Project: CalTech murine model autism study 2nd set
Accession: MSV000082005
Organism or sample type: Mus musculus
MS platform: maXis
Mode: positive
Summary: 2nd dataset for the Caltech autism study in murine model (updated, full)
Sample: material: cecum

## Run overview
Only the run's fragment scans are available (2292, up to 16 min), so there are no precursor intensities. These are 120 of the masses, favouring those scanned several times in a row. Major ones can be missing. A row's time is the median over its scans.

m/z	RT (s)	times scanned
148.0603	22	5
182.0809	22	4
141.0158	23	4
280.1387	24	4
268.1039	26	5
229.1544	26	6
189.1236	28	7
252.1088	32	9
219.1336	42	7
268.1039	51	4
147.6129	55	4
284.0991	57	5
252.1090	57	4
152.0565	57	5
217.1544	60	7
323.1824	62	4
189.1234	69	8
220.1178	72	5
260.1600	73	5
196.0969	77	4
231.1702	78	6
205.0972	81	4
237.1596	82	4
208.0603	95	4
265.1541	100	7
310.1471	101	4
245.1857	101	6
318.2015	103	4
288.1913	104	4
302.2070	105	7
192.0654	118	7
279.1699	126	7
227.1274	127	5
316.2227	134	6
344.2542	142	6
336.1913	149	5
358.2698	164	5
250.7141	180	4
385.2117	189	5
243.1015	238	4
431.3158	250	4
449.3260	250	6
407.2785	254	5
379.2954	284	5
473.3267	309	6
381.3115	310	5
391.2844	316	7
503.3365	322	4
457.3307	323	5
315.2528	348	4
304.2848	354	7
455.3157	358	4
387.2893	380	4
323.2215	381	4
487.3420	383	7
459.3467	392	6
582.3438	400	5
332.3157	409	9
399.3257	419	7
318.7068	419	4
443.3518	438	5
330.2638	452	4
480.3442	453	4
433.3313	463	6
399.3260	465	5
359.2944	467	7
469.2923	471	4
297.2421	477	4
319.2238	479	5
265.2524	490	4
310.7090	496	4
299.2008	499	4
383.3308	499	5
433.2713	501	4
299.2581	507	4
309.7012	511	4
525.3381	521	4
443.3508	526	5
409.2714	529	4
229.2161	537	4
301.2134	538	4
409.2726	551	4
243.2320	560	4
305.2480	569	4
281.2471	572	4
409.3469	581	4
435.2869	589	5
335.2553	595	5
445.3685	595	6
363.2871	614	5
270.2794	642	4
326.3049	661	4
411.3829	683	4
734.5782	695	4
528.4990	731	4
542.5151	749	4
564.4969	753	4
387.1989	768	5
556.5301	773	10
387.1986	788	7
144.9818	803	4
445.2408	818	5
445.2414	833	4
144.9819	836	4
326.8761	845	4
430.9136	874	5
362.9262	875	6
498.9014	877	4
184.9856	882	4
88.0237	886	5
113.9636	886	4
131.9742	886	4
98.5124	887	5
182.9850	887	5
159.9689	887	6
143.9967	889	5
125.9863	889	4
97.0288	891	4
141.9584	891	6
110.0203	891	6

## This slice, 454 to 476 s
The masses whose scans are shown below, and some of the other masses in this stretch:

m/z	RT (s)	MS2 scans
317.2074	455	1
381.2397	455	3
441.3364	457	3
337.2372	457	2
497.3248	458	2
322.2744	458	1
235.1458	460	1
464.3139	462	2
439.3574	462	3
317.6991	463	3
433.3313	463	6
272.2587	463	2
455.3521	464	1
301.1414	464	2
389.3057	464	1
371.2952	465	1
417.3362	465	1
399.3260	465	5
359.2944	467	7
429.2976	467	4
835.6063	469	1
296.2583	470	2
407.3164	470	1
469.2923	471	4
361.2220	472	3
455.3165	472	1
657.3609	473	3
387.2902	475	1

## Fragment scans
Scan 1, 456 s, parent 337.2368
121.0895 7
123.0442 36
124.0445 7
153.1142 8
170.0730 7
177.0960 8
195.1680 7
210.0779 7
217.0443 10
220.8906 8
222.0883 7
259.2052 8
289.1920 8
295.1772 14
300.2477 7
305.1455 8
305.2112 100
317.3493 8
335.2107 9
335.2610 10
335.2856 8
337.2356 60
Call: Tentative composition C20H33O4+.
Fragment ions:
  123.0442 = C7H7O2+
  259.2052 = C18H27O+ (loss of C2H6O3)
  305.2112 = C19H29O3+ (loss of CH4O)
  337.2356 = C20H33O4+ (precursor)

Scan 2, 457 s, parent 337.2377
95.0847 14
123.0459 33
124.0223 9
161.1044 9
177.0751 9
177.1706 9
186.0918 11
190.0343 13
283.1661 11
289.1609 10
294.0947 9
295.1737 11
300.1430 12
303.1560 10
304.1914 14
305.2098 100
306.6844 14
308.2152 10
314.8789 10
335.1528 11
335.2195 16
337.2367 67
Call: Ion formula C20H33O4+; adduct and structure open.

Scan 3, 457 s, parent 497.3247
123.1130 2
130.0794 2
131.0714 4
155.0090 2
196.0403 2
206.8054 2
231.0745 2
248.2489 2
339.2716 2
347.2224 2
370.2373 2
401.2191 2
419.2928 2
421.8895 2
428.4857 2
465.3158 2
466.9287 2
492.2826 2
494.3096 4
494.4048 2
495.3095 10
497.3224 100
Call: No formula scored well. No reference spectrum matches.

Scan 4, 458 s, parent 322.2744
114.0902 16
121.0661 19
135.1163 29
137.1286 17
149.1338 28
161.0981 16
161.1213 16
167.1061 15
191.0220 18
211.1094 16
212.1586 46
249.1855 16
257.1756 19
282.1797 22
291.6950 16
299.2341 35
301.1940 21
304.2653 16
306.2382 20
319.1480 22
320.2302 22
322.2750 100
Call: Ion formula C20H36NO2+; adduct and structure open.

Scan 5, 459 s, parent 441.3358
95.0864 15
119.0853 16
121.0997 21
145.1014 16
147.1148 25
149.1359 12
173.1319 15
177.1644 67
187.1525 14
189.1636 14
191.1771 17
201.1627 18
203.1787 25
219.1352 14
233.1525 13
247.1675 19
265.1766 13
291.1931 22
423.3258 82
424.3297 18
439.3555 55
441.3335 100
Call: Tentative composition C29H45O3+.
Fragment ions:
  95.0864 = C7H11+
  119.0853 = C9H11+
  145.1014 = C11H13+
  173.1319 = C13H17+
  177.1644 = C13H21+
  189.1636 = C14H21+
  201.1627 = C15H21+
  203.1787 = C15H23+
  233.1525 = C15H21O2+
  247.1675 = C16H23O2+ (loss of C13H22O)
  423.3258 = C29H43O2+ (loss of H2O)
  441.3335 = C29H45O3+ (precursor)

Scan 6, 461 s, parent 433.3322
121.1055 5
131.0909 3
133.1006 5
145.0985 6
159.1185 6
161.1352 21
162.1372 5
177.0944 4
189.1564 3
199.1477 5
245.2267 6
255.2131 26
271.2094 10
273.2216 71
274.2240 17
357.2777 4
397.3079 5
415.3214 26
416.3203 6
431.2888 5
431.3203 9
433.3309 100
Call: Ion formula C27H45O4+; adduct and structure open. A better scan would help confirm this.
Fragment ions:
  133.1006 = C10H13+
  199.1477 = C15H19+
  245.2267 = C18H29+ (loss of C9H16O4)
  273.2216 = C19H29O+ (loss of C8H16O3)
  357.2777 = C24H37O2+ (loss of C3H8O2)
  397.3079 = C27H41O2+ (loss of 2 H2O)
  415.3214 = C27H43O3+ (loss of H2O)
  433.3309 = C27H45O4+ (precursor)
Possible structures for C27H44O4 [M+H]+ (probability):
  CC1COC(C2(O)OC3CC4C5CCC6CC(O)CCC6(C)C5CCC4(C)C3C2C)C1 0.12
  CC1COC2(OC3CC4C5CCC6CC(O)CCC6(C)C5CCC4(C)C3C2C)C1CO 0.10
  CC1C2C(CC3C4CCC5CC(O)CCC5(C)C4C(O)CC32C)OC12CCC(C)(C)O2 0.07
  CC1COC2(OC3CC4C5CCC6CC(O)CCC6(C)C5CCC4(C)C3C2C)C(O)C1 0.05
  not listed 0.66

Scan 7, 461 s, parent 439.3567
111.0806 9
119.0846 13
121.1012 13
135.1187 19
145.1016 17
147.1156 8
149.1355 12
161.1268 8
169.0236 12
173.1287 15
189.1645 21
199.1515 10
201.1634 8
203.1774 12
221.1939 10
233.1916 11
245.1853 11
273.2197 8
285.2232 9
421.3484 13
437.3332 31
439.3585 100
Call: Ion formula C30H47O2+; adduct and structure open.

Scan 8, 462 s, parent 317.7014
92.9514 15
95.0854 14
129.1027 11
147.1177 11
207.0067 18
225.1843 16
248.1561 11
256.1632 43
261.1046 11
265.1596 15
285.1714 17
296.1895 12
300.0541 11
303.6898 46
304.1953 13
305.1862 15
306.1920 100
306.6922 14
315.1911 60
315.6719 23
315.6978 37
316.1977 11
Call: Fragments with one fitting formula: 95.0854 C7H11+. No formula scored well. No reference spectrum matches.

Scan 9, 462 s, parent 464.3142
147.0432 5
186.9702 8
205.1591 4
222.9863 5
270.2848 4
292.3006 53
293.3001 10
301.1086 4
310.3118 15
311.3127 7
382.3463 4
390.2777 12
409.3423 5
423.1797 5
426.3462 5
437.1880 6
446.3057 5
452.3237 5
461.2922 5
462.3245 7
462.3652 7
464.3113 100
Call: A weak lead: LPE O-18:2, C23H46NO6P, [M+H]+.
Fragment ions:
  147.0432 = C9H7O2+
  205.1591 = C14H21O+
  292.3006 = C20H38N+ (loss of C3H9O6P)
  310.3118 = C20H40NO+ (loss of C3H7O5P)
  390.2777 = C20H41NO4P+ (loss of C3H6O2)
  446.3057 = C23H45NO5P+ (loss of H2O)
  464.3113 = C23H47NO6P+ (precursor)

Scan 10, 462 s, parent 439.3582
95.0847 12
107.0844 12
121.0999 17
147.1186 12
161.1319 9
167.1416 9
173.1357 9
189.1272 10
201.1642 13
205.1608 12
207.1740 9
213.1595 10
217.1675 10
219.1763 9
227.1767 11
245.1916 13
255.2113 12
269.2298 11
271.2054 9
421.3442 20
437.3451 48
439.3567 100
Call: Ion formula C30H47O2+; adduct and structure open.

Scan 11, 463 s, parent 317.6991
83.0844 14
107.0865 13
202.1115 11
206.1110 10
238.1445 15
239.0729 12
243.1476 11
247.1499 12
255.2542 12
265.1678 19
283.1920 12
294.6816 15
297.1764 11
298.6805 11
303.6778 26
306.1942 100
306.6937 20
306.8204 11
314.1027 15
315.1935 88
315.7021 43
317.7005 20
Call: Fragments with one fitting formula: 107.0865 C8H11+, 83.0844 C6H11+. No formula scored well. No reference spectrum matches.

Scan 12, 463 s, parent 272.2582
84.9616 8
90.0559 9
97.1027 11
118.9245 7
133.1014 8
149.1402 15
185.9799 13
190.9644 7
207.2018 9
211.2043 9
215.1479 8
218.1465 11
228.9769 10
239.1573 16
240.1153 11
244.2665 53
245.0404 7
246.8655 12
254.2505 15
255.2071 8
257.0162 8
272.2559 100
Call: Fragments with one fitting formula: 90.0559 C3H8NO2+. No formula scored well. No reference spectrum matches.

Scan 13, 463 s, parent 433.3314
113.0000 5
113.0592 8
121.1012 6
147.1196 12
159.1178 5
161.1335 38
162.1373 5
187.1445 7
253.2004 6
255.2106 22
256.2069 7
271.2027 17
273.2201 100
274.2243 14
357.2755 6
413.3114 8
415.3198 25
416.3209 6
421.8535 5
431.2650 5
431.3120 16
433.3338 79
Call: Ion formula C27H45O4+; adduct and structure open. A better scan would help confirm this.
Fragment ions:
  113.0592 = C6H9O2+
  121.1012 = C9H13+
  159.1178 = C12H15+
  161.1335 = C12H17+
  255.2106 = C19H27+ (loss of C8H18O4)
  273.2201 = C19H29O+ (loss of C8H16O3)
  415.3198 = C27H43O3+ (loss of H2O)
  433.3338 = C27H45O4+ (precursor)
Possible structures for C27H44O4 [M+H]+ (probability):
  CC1COC(C2(O)OC3CC4C5CCC6CC(O)CCC6(C)C5CCC4(C)C3C2C)C1 0.12
  CC1COC2(OC3CC4C5CCC6CC(O)CCC6(C)C5CCC4(C)C3C2C)C1CO 0.10
  CC1C2C(CC3C4CCC5CC(O)CCC5(C)C4C(O)CC32C)OC12CCC(C)(C)O2 0.07
  CC1COC2(OC3CC4C5CCC6CC(O)CCC6(C)C5CCC4(C)C3C2C)C(O)C1 0.05
  not listed 0.66

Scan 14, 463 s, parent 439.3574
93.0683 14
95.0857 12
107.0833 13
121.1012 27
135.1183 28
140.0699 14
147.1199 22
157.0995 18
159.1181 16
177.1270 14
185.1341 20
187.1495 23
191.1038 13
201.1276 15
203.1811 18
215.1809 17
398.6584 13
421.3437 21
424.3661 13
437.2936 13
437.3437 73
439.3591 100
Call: Ion formula C30H47O2+; adduct and structure open.

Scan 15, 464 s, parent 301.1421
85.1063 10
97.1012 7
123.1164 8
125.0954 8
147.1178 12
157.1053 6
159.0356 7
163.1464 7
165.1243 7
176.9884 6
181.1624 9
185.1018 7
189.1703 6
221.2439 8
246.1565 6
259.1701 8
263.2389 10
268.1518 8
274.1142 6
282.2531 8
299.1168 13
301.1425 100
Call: Tentative composition C16H22NaO4+. This ion alone may not settle the call.

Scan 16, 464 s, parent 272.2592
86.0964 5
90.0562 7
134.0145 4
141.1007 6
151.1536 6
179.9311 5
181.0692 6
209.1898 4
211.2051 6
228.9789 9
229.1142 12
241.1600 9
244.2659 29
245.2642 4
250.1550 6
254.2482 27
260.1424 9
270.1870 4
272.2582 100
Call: Ion formula C16H34NO2+; adduct and structure open.

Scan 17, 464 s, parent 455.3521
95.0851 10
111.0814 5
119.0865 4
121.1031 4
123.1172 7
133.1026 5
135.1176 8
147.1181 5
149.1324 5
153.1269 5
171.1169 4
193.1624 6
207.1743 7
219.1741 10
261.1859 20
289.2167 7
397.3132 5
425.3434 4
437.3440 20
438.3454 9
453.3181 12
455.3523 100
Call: Ion C30H47O3+, likely [M+H]+ of C30H46O3; structure open. Likely class: Prenol lipids.
Fragment ions:
  95.0851 = C7H11+
  111.0814 = C7H11O+
  119.0865 = C9H11+
  123.1172 = C9H15+
  135.1176 = C10H15+
  147.1181 = C11H15+
  149.1324 = C11H17+
  153.1269 = C10H17O+
  171.1169 = C13H15+
  207.1743 = C14H23O+
  219.1741 = C15H23O+
  261.1859 = C17H25O2+ (loss of C13H22O)
  289.2167 = C19H29O2+ (loss of C11H18O)
  397.3132 = C27H41O2+ (loss of C3H6O)
  425.3434 = C29H45O2+ (loss of CH2O)
  437.3440 = C30H45O2+ (loss of H2O)
  455.3523 = C30H47O3+ (precursor)

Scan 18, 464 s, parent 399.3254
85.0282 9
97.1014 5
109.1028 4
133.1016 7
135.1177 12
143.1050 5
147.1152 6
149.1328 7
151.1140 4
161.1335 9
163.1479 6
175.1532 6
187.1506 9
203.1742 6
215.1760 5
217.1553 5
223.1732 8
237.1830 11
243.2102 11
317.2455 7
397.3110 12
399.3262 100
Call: Tentative composition C27H43O2+.

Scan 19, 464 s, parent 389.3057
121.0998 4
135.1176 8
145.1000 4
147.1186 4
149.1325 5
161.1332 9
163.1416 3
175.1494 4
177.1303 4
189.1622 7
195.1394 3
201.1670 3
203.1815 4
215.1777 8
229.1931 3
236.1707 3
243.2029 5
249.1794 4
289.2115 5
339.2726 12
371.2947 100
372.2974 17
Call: Ion formula C25H41O3+; adduct and structure open. A better scan would help confirm this.
Fragment ions:
  135.1176 = C10H15+
  145.1000 = C11H13+
  149.1325 = C11H17+
  161.1332 = C12H17+
  371.2947 = C25H39O2+ (loss of H2O)
Possible structures for C25H42O4 [M+H-H2O]+ (probability):
  Methyl Deoxycholate, COC(=O)CCC(C)C1CCC2C3CCC4CC(O)CCC4(C)C3CC(O)C12C 0.20
  COC1CCC2(C)C(CCC3C2CC(O)C2(C)C(C(C)CCC(=O)O)CCC32)C1 0.03
  not listed 0.77

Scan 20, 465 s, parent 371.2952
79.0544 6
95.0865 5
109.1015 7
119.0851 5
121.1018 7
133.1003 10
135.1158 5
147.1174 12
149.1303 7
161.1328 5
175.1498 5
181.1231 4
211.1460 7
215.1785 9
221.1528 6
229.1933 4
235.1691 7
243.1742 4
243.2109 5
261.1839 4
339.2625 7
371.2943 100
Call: [M+H-2H2O]+ of C25H42O4; probably Methyl Deoxycholate, COC(=O)CCC(C)C1CCC2C3CCC4CC(O)CCC4(C)C3CC(O)C12C or a near isomer. Likely class: Steroids and steroid derivatives.
Fragment ions:
  79.0544 = C6H7+
  95.0865 = C7H11+
  109.1015 = C8H13+
  119.0851 = C9H11+
  121.1018 = C9H13+
  133.1003 = C10H13+
  135.1158 = C10H15+
  147.1174 = C11H15+
  161.1328 = C12H17+
  181.1231 = C11H17O2+ (loss of C14H22)
  215.1785 = C16H23+ (loss of C9H16O2)
  221.1528 = C14H21O2+ (loss of C11H18)
  235.1691 = C15H23O2+ (loss of C10H16)
  243.1742 = C17H23O+ (loss of C8H16O)
  243.2109 = C18H27+ (loss of C7H12O2)
  261.1839 = C17H25O2+ (loss of C8H14)
  371.2943 = C25H39O2+ (precursor)
Possible structures (probability):
  Methyl Deoxycholate, COC(=O)CCC(C)C1CCC2C3CCC4CC(O)CCC4(C)C3CC(O)C12C as [M+H-2H2O]+ 0.24
  COC1CCC2(C)C(CCC3C2CC(O)C2(C)C(C(C)CCC(=O)O)CCC32)C1 as [M+H-2H2O]+ 0.07
  COC1CC2C(CCC3CC(O)CCC32C)C2CCC(C(C)CCC(=O)O)C12C as [M+H-2H2O]+ 0.05
  COC(=O)CCC(C)C1CCC2C3CCC4C=CCCC4(C)C3CC(O)C12C as [M+H-H2O]+ 0.04
  not listed 0.60

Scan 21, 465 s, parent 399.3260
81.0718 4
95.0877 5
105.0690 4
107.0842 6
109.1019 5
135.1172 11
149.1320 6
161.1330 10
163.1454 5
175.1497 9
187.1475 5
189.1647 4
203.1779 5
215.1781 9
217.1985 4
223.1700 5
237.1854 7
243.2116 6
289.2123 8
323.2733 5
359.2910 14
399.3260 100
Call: Ion formula C27H43O2+; adduct and structure open.
Fragment ions:
  105.0690 = C8H9+
  109.1019 = C8H13+
  135.1172 = C10H15+
  149.1320 = C11H17+
  161.1330 = C12H17+
  187.1475 = C14H19+
  189.1647 = C14H21+
  203.1779 = C15H23+ (loss of C12H20O2)
  215.1781 = C16H23+ (loss of C11H20O2)
  223.1700 = C14H23O2+ (loss of C13H20)
  237.1854 = C15H25O2+ (loss of C12H18)
  243.2116 = C18H27+ (loss of C9H16O2)
  323.2733 = C24H35+ (loss of C3H8O2)
Possible structures (probability):
  3-hydroxy-5-cholestenoic acid, CC(CCCC(C)C1CCC2C3CC=C4CC(O)CCC4(C)C3CCC12C)C(=O)O as [M+H-H2O]+ 0.06
  CC(CCC(=O)OCCCO)C1CCC2C3CCC4CC(O)CCC4(C)C3CCC12C as [M+H-2H2O]+ (in silico) 0.04
  COCCOC(=O)CCC(C)C1CCC2C3CCC4CC(O)CCC4(C)C3CCC12C as [M+H-2H2O]+ 0.03
  not listed 0.87

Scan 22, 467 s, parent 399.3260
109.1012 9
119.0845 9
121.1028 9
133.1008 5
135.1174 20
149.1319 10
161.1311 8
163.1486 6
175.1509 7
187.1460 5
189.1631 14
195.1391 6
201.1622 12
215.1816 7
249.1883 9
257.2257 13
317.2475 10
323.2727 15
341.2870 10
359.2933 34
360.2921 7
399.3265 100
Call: Tentative composition C27H43O2+.
Fragment ions:
  109.1012 = C8H13+
  119.0845 = C9H11+
  133.1008 = C10H13+
  135.1174 = C10H15+
  149.1319 = C11H17+
  163.1486 = C12H19+
  189.1631 = C14H21+
  195.1391 = C12H19O2+
  257.2257 = C19H29+ (loss of C8H14O2)
  317.2475 = C21H33O2+ (loss of C6H10)
  323.2727 = C24H35+ (loss of C3H8O2)
  359.2933 = C24H39O2+ (loss of C3H4)
  399.3265 = C27H43O2+ (precursor)

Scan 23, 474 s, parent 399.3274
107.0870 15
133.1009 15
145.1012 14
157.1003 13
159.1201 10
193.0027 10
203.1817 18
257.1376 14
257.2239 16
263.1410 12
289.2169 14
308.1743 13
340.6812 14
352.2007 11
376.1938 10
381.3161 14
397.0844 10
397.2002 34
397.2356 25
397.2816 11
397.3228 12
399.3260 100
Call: Tentative composition C27H43O2+.

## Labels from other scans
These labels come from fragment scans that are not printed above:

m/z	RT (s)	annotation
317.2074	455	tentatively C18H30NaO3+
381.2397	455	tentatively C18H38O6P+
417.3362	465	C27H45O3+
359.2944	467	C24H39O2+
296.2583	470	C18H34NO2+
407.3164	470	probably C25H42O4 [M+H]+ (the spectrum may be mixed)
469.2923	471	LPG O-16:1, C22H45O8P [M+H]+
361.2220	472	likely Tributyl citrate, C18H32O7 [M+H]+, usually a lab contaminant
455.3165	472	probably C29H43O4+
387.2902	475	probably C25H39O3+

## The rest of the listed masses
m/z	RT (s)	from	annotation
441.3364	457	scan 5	tentatively C29H45O3+
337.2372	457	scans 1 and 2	tentatively C20H33O4+
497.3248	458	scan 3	no label
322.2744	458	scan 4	probably C20H36NO2+
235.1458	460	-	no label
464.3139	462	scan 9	tentatively LPE O-18:2, C23H46NO6P [M+H]+
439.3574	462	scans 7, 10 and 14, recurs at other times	probably C30H47O2+ (perhaps background, or a peak's tail)
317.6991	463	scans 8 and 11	no label
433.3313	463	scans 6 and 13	probably C27H45O4+
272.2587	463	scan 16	probably C16H34NO2+
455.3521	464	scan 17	probably C30H46O3 [M+H]+
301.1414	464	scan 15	tentatively C16H22NaO4+
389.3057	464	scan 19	probably C25H41O3+
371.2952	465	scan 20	likely Methyl Deoxycholate or an isomer, C25H42O4 [M+H-2H2O]+
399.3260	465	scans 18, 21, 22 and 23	tentatively C27H43O2+
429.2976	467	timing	probably [M+Na]+ of the molecule that gives 407.3164 (C25H42O4)
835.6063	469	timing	probably [2M+Na]+ of the molecule that gives 371.2952 (likely Methyl Deoxycholate or an isomer)
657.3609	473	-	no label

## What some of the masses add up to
- At 465 s, 2 masses probably come from one molecule, likely Methyl Deoxycholate or an isomer (C25H42O4): 371.2952 [M+H-2H2O]+ and 835.6063 [2M+Na]+.
- At 470 s, 2 masses probably come from one molecule, C25H42O4: 407.3164 [M+H]+ and 429.2976 [M+Na]+.